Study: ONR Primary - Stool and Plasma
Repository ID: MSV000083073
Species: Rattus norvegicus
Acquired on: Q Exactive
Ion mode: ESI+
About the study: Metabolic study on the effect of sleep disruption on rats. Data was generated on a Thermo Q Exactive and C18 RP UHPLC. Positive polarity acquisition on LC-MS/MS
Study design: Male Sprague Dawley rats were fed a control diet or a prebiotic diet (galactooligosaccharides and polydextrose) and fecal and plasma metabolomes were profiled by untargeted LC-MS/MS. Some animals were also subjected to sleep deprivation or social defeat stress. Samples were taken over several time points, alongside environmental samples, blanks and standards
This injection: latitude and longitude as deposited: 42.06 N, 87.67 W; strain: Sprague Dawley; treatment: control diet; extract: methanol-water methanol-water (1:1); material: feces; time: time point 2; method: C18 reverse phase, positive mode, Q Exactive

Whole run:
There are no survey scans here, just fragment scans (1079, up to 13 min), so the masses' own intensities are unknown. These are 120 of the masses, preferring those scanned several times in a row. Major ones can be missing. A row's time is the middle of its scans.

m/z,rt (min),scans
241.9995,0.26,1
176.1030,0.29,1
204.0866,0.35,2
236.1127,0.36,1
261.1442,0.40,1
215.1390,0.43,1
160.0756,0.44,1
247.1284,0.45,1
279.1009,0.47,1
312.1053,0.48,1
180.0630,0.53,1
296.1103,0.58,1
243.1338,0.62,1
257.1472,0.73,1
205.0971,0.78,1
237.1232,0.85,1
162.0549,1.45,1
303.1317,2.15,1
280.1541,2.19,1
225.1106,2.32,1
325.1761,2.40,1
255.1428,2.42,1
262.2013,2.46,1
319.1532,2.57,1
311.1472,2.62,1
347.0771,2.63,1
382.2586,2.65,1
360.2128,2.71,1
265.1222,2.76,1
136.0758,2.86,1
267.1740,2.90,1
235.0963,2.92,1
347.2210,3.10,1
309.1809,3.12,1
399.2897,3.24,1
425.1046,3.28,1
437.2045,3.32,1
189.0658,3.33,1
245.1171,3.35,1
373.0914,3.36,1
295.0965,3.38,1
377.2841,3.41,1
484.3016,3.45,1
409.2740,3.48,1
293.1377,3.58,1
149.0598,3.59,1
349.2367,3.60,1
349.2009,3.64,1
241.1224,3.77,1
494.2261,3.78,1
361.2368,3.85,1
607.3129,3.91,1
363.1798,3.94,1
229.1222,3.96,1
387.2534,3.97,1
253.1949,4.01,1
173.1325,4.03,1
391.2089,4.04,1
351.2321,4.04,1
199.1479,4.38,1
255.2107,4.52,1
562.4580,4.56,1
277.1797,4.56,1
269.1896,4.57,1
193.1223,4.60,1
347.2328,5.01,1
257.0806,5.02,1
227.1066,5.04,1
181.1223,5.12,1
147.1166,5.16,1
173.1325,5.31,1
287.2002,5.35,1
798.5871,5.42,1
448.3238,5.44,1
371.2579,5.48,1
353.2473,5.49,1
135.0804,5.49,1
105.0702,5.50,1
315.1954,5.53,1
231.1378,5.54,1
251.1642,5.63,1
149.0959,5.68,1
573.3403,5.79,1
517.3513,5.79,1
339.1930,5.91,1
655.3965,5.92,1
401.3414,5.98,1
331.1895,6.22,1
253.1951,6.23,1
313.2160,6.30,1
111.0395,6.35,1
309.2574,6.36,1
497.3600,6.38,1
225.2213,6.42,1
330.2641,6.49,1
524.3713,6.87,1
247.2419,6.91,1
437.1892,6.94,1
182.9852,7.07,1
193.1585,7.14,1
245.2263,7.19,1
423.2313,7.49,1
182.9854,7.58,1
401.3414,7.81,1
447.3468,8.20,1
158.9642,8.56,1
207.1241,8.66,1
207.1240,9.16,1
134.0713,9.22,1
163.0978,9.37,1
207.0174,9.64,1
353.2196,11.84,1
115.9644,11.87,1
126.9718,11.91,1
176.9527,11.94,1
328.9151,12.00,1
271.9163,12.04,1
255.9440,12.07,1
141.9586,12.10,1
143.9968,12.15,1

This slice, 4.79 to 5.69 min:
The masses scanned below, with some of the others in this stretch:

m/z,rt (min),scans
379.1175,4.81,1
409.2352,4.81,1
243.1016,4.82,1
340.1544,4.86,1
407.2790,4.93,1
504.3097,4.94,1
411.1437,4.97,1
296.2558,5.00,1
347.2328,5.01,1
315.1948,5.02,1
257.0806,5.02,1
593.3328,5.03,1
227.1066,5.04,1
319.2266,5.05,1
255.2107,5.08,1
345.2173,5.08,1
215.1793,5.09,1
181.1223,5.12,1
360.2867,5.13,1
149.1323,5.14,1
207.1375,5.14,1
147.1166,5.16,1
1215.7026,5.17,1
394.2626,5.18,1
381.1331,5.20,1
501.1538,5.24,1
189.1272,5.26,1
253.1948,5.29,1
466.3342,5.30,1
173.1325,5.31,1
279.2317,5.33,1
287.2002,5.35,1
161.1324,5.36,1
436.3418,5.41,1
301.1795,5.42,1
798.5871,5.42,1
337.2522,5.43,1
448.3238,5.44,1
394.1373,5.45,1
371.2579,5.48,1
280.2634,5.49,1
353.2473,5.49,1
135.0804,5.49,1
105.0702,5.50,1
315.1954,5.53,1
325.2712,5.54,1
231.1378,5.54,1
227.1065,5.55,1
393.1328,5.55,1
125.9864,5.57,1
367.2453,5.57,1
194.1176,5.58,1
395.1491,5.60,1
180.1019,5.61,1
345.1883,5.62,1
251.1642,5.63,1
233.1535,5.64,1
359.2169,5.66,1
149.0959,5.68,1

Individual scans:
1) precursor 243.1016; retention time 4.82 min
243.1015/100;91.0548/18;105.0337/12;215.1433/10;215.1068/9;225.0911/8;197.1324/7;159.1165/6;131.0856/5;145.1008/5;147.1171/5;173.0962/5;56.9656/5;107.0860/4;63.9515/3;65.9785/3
Ion formula C15H15O3+; adduct and structure open.
Fragment ions:
- 243.1015 = precursor
- 225.0911 = C15H13O2+ loss of H2O
- 215.1068 = C14H15O2+ loss of CO
- 173.0962 = C12H13O+ loss of C3H2O2
- 159.1165 = C12H15+ loss of C3O3
- 145.1008 = C11H13+ loss of C4H2O3
- 131.0856 = C10H11+ loss of C5H4O3
- 107.0860 = C8H11+ loss of C7H4O3
- 105.0337 = C7H5O+ loss of C8H10O2
- 91.0548 = C7H7+ loss of C8H8O3
Ranked candidates for C15H14O3 [M+H]+:
- benzyl 2-hydroxy-2-phenylacetate, O=C(OCc1ccccc1)C(O)c1ccccc1, p=0.15
- not listed, p=0.85

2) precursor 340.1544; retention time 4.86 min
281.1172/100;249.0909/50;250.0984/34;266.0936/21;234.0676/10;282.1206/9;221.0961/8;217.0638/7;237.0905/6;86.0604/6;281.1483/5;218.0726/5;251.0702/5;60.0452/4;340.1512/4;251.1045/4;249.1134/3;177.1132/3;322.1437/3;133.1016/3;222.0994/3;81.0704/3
Ion formula C20H22NO4+; adduct and structure open.
Fragment ions:
- 340.1512 = precursor
- 281.1172 = C18H17O3+ loss of C2H5NO
- 266.0936 = C17H14O3+•
- 251.0702 = C16H11O3+ loss of C4H11NO
- 250.0984 = C17H14O2+•
- 249.0909 = C17H13O2+ loss of C3H9NO2
- 221.0961 = C16H13O+ loss of C4H9NO3
- 86.0604 = C4H8NO+
- 60.0452 = C2H6NO+

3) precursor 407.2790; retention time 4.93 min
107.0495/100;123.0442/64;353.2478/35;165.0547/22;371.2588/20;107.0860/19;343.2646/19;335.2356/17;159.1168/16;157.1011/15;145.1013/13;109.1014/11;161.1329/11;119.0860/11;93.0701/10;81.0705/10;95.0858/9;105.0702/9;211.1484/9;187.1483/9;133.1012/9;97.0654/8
Ion formula C24H39O5+; adduct and structure open. Likely class: Steroids and steroid derivatives.
Fragment ions:
- 371.2588 = C24H35O3+ loss of 2 H2O
- 353.2478 = C24H33O2+ loss of 3 H2O
- 343.2646 = C23H35O2+ loss of CH2O2 + H2O
- 211.1484 = C16H19+
- 187.1483 = C14H19+
- 165.0547 = C9H9O3+
- 161.1329 = C12H17+
- 159.1168 = C12H15+
- 157.1011 = C12H13+
- 145.1013 = C11H13+
- 133.1012 = C10H13+
- 123.0442 = C7H7O2+
- 119.0860 = C9H11+
- 109.1014 = C8H13+
- 107.0860 = C8H11+
- 107.0495 = C7H7O+
- 105.0702 = C8H9+
- 97.0654 = C6H9O+
- 95.0858 = C7H11+
- 93.0701 = C7H9+
- 81.0705 = C6H9+

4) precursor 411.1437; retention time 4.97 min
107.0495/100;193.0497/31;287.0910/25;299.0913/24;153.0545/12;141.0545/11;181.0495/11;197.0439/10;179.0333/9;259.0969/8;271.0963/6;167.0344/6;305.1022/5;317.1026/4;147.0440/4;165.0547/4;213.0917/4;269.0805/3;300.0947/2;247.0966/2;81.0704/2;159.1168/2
Likely formula C23H22O7 ([M+H]+, ion C23H23O7+). Likely class: Diarylheptanoids.
Fragment ions:
- 317.1026 = C17H17O6+ loss of C6H6O
- 305.1022 = C16H17O6+ loss of C7H6O
- 299.0913 = C17H15O5+ loss of C6H8O2
- 271.0963 = C16H15O4+ loss of C7H8O3
- 259.0969 = C15H15O4+ loss of C8H8O3
- 193.0497 = C10H9O4+
- 181.0495 = C9H9O4+
- 179.0333 = C9H7O4+
- 167.0344 = C8H7O4+
- 153.0545 = C8H9O3+
- 141.0545 = C7H9O3+
- 107.0495 = C7H7O+

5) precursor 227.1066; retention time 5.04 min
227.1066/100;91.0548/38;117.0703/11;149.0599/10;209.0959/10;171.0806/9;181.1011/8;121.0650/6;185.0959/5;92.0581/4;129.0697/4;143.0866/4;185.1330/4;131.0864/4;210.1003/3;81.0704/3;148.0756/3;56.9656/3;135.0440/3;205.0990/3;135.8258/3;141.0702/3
Ion formula C15H15O2+; adduct and structure open.
Fragment ions:
- 227.1066 = precursor
- 209.0959 = C15H13O+ loss of H2O
- 185.0959 = C13H13O+ loss of C2H2O
- 181.1011 = C14H13+ loss of CH2O2
- 171.0806 = C12H11O+ loss of C3H4O
- 149.0599 = C9H9O2+ loss of C6H6
- 143.0866 = C11H11+ loss of C4H4O2
- 141.0702 = C11H9+ loss of C4H6O2
- 135.0440 = C8H7O2+ loss of C7H8
- 131.0864 = C10H11+ loss of C5H4O2
- 129.0697 = C10H9+ loss of C5H6O2
- 121.0650 = C8H9O+ loss of C7H6O
- 117.0703 = C9H9+ loss of C6H6O2
- 91.0548 = C7H7+ loss of C8H8O2
- 81.0704 = C6H9+ loss of C9H6O2

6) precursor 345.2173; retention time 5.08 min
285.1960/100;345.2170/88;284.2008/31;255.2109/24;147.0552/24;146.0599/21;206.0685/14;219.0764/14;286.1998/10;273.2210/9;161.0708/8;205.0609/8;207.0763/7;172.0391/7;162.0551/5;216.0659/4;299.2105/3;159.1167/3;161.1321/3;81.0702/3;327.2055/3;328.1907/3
Likely formula C20H28N2O3 ([M+H]+, ion C20H29N2O3+).
Fragment ions:
- 345.2170 = precursor
- 285.1960 = C18H25N2O+ loss of C2H4O2
- 284.2008 = C19H26NO+ loss of CH3NO2
- 273.2210 = C19H29O+ loss of CN2O2
- 255.2109 = C19H27+ loss of CH2N2O3
- 219.0764 = C11H11N2O3+ loss of C9H18
- 216.0659 = C12H10NO3+ loss of C8H19N
- 207.0763 = C10H11N2O3+ loss of C10H18
- 206.0685 = C10H10N2O3+•
- 205.0609 = C10H9N2O3+ loss of C10H20
- 172.0391 = C10H6NO2+ loss of C10H23NO
- 162.0551 = C9H8NO2+ loss of C11H21NO
- 161.0708 = C9H9N2O+ loss of C11H20O2
- 147.0552 = C8H7N2O+ loss of C12H22O2
- 146.0599 = C9H8NO+ loss of C11H21NO2

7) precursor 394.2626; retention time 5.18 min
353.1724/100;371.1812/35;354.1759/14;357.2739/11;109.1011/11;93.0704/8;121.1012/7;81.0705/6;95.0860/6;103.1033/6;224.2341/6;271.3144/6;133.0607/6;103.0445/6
Fragments with one fitting formula: 121.1012 C9H13+, 109.1011 C8H13+, 95.0860 C7H11+, 93.0704 C7H9+, 81.0705 C6H9+.

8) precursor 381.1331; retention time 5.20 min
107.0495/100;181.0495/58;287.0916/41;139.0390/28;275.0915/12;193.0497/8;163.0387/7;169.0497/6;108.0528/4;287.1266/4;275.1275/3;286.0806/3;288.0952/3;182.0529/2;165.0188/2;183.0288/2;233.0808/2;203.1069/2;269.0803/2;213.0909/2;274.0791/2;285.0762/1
Likely formula C22H20O6 ([M+H]+, ion C22H21O6+). Likely class: Diarylheptanoids.
Fragment ions:
- 287.0916 = C16H15O5+ loss of C6H6O
- 275.0915 = C15H15O5+ loss of C7H6O
- 193.0497 = C10H9O4+ loss of C12H12O2
- 181.0495 = C9H9O4+
- 169.0497 = C8H9O4+
- 163.0387 = C9H7O3+
- 139.0390 = C7H7O3+
- 107.0495 = C7H7O+
Ranked candidates for C22H20O6 [M+H]+:
- O=C(CCc1ccc(O)cc1)c1c(O)cc(O)c(Cc2ccccc2O)c1O (in silico), p=0.17
- CC(=O)c1c(O)c(Cc2ccccc2O)c(O)c(Cc2ccccc2O)c1O, p=0.04
- not listed, p=0.79

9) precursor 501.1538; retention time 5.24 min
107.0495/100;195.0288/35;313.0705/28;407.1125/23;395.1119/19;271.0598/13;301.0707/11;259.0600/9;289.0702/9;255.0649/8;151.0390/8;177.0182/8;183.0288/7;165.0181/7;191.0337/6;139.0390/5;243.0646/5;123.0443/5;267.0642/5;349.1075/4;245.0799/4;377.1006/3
Likely formula C29H24O8 ([M+H]+, ion C29H25O8+).
Fragment ions:
- 407.1125 = C23H19O7+ loss of C6H6O
- 349.1075 = C21H17O5+ loss of C8H8O3
- 313.0705 = C17H13O6+ loss of C12H12O2
- 301.0707 = C16H13O6+
- 271.0598 = C15H11O5+
- 259.0600 = C14H11O5+
- 255.0649 = C15H11O4+
- 195.0288 = C9H7O5+
- 191.0337 = C10H7O4+
- 183.0288 = C8H7O5+
- 177.0182 = C9H5O4+
- 165.0181 = C8H5O4+
- 151.0390 = C8H7O3+
- 139.0390 = C7H7O3+
- 123.0443 = C7H7O2+
- 107.0495 = C7H7O+
Ranked candidates for C29H24O8 [M+H]+:
- gericudranin D, O=C1c2c(O)c(Cc3ccc(O)cc3)c(O)c(Cc3ccc(O)cc3)c2OC(c2ccc(O)cc2)C1O, p=0.14
- not listed, p=0.86

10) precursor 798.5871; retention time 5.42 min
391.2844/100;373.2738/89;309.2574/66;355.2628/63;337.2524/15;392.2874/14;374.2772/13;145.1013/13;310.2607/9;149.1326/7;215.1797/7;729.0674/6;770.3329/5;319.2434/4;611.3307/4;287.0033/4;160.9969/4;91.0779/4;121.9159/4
Ion formula C48H80NO8+; adduct and structure open. Another ion of the same compound would help confirm this.
Fragment ions:
- 391.2844 = C24H39O4+
- 373.2738 = C24H37O3+
- 355.2628 = C24H35O2+
- 337.2524 = C24H33O+
- 319.2434 = C24H31+
- 309.2574 = C23H33+
- 215.1797 = C16H23+
- 149.1326 = C11H17+
- 145.1013 = C11H13+

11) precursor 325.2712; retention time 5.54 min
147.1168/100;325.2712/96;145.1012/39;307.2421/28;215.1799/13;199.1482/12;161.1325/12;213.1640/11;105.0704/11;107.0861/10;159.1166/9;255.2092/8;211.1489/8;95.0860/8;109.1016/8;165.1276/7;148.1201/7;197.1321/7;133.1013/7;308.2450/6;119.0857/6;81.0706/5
Fragments with one fitting formula: 119.0857 C9H11+, 109.1016 C8H13+, 107.0861 C8H11+, 105.0704 C8H9+, 95.0860 C7H11+, 81.0706 C6H9+.

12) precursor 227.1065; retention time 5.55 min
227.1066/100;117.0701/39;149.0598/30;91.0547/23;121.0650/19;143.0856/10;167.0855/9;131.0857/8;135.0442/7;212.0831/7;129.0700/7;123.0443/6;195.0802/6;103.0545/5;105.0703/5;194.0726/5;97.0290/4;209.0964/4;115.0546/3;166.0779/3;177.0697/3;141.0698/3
Tentatively Pinosylvin methyl ether, COc1cc(O)cc(C=Cc2ccccc2)c1 (C15H14O2, [M+H]+). Likely class: Stilbenes.
Fragment ions:
- 227.1066 = precursor
- 212.0831 = C14H12O2+•
- 209.0964 = C15H13O+ loss of H2O
- 195.0802 = C14H11O+ loss of CH4O
- 194.0726 = C14H10O+•
- 177.0697 = C14H9+
- 167.0855 = C13H11+ loss of C2H4O2
- 149.0598 = C9H9O2+ loss of C6H6
- 143.0856 = C11H11+ loss of C4H4O2
- 141.0698 = C11H9+ loss of C4H6O2
- 135.0442 = C8H7O2+ loss of C7H8
- 131.0857 = C10H11+ loss of C5H4O2
- 129.0700 = C10H9+ loss of C5H6O2
- 123.0443 = C7H7O2+ loss of C8H8
- 121.0650 = C8H9O+ loss of C7H6O
- 117.0701 = C9H9+ loss of C6H6O2
- 115.0546 = C9H7+ loss of C6H8O2
- 105.0703 = C8H9+ loss of C7H6O2
- 103.0545 = C8H7+ loss of C7H8O2
- 97.0290 = C5H5O2+ loss of C10H10
- 91.0547 = C7H7+ loss of C8H8O2
Ranked candidates for C15H14O2 [M+H]+:
- Pinosylvin methyl ether, COc1cc(O)cc(C=Cc2ccccc2)c1, p=0.65
- C=C1C(OC)=CC(=O)C1C=Cc1ccccc1, p=0.04
- 5-methoxy-2-[(E)-2-phenylethenyl]phenol, COc1ccc(C=Cc2ccccc2)c(O)c1, p=0.03
- not listed, p=0.28

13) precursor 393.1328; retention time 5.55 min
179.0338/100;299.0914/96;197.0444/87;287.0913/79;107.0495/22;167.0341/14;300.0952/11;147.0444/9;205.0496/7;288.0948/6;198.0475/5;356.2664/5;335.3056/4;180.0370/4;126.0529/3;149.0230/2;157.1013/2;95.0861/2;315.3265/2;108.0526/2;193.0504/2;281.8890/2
Likely formula C23H20O6 ([M+H]+, ion C23H21O6+). Likely class: Diarylheptanoids.
Fragment ions:
- 299.0914 = C17H15O5+ loss of C6H6O
- 287.0913 = C16H15O5+ loss of C7H6O
- 205.0496 = C11H9O4+ loss of C12H12O2
- 197.0444 = C9H9O5+ loss of C14H12O
- 179.0338 = C9H7O4+
- 167.0341 = C8H7O4+
- 147.0444 = C9H7O2+
- 107.0495 = C7H7O+
Ranked candidates for C23H20O6 [M+H]+:
- COc1cc(O)c(Cc2ccccc2O)c(O)c1C(=O)C=Cc1ccc(O)cc1, p=0.17
- methylphelligrin A, COc1cc2c(c(O)c1Cc1ccccc1O)C(=O)CC(c1ccc(O)cc1)O2, p=0.14
- Methylphelligrin B, COc1cc(O)c2c(c1Cc1ccccc1O)OC(c1ccc(O)cc1)CC2=O, p=0.11
- COc1cc(O)c(Cc2ccccc2O)c2c1C(=O)CC(c1ccc(O)cc1)O2 (in silico), p=0.10
- not listed, p=0.48

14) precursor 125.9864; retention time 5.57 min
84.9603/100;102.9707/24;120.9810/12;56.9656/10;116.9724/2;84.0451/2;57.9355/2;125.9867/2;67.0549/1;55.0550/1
Likely calcium adduct ion: CaC3H4NO2+.

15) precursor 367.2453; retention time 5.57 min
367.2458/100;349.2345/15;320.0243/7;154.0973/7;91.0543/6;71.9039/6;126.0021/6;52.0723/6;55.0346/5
[M+Na]+ of C19H36O5; a weak lead is bempedoic acid, CC(C)(CCCCCC(O)CCCCCC(C)(C)C(=O)O)C(=O)O or something close to it.

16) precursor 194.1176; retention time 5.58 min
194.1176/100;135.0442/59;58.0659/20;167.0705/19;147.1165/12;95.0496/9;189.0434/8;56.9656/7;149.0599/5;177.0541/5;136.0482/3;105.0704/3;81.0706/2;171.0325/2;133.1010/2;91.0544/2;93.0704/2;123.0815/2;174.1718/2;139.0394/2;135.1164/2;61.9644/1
Likely formula C11H15NO2 ([M+H]+, ion C11H16NO2+).
Fragment ions:
- 194.1176 = precursor
- 149.0599 = C9H9O2+ loss of C2H7N
- 135.0442 = C8H7O2+ loss of C3H9N
- 105.0704 = C8H9+ loss of C3H7NO2
- 95.0496 = C6H7O+ loss of C5H9NO
- 58.0659 = C3H8N+ loss of C8H8O2

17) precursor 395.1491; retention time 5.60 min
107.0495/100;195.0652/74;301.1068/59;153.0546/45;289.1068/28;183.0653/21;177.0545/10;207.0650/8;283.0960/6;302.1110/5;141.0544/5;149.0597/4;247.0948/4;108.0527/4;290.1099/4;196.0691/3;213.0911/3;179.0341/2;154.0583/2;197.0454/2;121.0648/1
Tentatively COc1cc(O)c(Cc2ccccc2O)c(O)c1C(=O)CCc1ccc(O)cc1 (C23H22O6, [M+H]+).
Fragment ions:
- 301.1068 = C17H17O5+ loss of C6H6O
- 289.1068 = C16H17O5+ loss of C7H6O
- 207.0650 = C11H11O4+ loss of C12H12O2
- 195.0652 = C10H11O4+
- 183.0653 = C9H11O4+
- 177.0545 = C10H9O3+
- 153.0546 = C8H9O3+
- 149.0597 = C9H9O2+
- 141.0544 = C7H9O3+
- 107.0495 = C7H7O+
Ranked candidates for C23H22O6 [M+H]+:
- COc1cc(O)c(Cc2ccccc2O)c(O)c1C(=O)CCc1ccc(O)cc1, p=0.59
- not listed, p=0.41

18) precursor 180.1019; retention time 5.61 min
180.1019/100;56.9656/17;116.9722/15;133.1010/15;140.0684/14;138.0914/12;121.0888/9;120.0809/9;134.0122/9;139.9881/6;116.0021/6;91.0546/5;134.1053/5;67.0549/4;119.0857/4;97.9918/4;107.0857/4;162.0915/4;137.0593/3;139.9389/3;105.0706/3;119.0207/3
Ion formula probably C10H14NO2+.

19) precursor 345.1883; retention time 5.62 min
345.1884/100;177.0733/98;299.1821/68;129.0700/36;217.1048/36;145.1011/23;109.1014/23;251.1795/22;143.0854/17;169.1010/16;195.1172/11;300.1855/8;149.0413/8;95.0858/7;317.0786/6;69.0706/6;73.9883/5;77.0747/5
Likely formula C21H28O2S ([M+H]+, ion C21H29O2S+). Likely class: Prenol lipids.
Fragment ions:
- 345.1884 = precursor
- 251.1795 = C19H23+ loss of C2H6O2S
- 217.1048 = C14H17S+ loss of C7H12O2
- 195.1172 = C15H15+ loss of C6H14O2S
- 177.0733 = C11H13S+ loss of C10H16O2
- 169.1010 = C13H13+ loss of C8H16O2S
- 149.0413 = C9H9S+ loss of C12H20O2
- 145.1011 = C11H13+
- 143.0854 = C11H11+
- 129.0700 = C10H9+
- 109.1014 = C8H13+
- 95.0858 = C7H11+
- 69.0706 = C5H9+

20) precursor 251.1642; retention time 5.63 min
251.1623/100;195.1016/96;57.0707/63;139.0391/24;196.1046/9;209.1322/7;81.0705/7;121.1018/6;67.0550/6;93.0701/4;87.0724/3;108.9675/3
Losses from the precursor: C4H8 to 195.1016. Fragments with one fitting formula: 139.0391 C7H7O3+, 121.1018 C9H13+, 81.0705 C6H9+.

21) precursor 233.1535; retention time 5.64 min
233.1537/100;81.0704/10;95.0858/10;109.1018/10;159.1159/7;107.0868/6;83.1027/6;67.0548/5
Ion formula C15H21O2+; adduct and structure open.
Fragment ions:
- 233.1537 = precursor
- 109.1018 = C8H13+ loss of C7H8O2
- 95.0858 = C7H11+ loss of C8H10O2
- 81.0704 = C6H9+ loss of C9H12O2
- 67.0548 = C5H7+ loss of C10H14O2

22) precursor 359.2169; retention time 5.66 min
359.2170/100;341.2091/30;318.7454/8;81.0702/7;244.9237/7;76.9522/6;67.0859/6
Ion formula probably C17H31N2O6+. A better scan would help confirm this.
Fragment ions:
- 359.2170 = precursor
- 341.2091 = C17H29N2O5+ loss of H2O
- 81.0702 = C6H9+
Ranked candidates for C17H30N2O6 [M+H]+:
- Bengamide E, COC(C(=O)NC1CCCCNC1=O)C(O)C(O)C(O)C=CC(C)C, p=0.14
- CCC12CN3CC(CC)(CN(C1)C3C(O)C(O)C(O)C(O)CO)C2=O, p=0.06
- COC(C(=O)N1CCCCC(N)C1=O)C(O)C(O)C(O)C=CC(C)C, p=0.03
- not listed, p=0.77

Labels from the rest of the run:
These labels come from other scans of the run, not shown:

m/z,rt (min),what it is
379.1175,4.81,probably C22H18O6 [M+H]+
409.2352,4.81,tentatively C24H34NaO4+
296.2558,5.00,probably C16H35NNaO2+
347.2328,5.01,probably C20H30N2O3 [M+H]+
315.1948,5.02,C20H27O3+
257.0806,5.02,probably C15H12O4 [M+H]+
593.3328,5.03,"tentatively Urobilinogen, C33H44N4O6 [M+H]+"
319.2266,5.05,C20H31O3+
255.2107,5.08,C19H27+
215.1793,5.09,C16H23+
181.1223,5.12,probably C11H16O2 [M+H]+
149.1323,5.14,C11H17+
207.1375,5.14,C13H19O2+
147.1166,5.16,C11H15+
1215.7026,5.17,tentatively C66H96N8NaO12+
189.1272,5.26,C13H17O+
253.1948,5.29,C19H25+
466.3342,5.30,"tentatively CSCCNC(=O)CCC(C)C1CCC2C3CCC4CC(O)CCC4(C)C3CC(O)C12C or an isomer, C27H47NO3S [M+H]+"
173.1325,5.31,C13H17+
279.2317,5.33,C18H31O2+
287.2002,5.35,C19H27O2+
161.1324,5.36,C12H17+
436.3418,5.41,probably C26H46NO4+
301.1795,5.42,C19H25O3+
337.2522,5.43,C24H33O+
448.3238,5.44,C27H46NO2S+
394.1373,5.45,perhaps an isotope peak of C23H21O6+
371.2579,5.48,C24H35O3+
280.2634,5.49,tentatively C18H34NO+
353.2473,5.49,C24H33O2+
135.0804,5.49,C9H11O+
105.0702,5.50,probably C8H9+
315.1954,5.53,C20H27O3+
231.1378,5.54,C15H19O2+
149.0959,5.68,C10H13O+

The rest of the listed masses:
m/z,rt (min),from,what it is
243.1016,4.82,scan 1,C15H15O3+
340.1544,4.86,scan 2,C20H22NO4+
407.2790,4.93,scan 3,C24H39O5+
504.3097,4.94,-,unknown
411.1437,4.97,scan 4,probably C23H22O7 [M+H]+
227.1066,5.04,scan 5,C15H15O2+
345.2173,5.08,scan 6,probably C20H28N2O3 [M+H]+
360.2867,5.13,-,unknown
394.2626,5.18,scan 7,unknown
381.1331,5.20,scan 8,probably C22H20O6 [M+H]+
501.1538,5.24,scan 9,probably C29H24O8 [M+H]+
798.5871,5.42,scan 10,probably C48H80NO8+
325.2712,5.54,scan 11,unknown
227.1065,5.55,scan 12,"tentatively Pinosylvin methyl ether, C15H14O2 [M+H]+"
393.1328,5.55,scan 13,probably C23H20O6 [M+H]+
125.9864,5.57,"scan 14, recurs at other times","probably a calcium adduct ion (perhaps background, or a peak's tail)"
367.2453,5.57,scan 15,"tentatively bempedoic acid or an isomer, C19H36O5 [M+Na]+"
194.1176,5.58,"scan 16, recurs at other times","probably C11H15NO2 [M+H]+ (perhaps background, or a peak's tail)"
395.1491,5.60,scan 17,"tentatively COc1cc(O)c(Cc2ccccc2O)c(O)c1C(=O)CCc1ccc(O)cc1, C23H22O6 [M+H]+"
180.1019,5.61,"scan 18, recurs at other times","tentatively C10H14NO2+ (perhaps background, or a peak's tail)"
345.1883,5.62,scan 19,probably C21H28O2S [M+H]+
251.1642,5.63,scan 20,unknown
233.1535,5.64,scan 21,C15H21O2+
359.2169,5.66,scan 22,tentatively C17H31N2O6+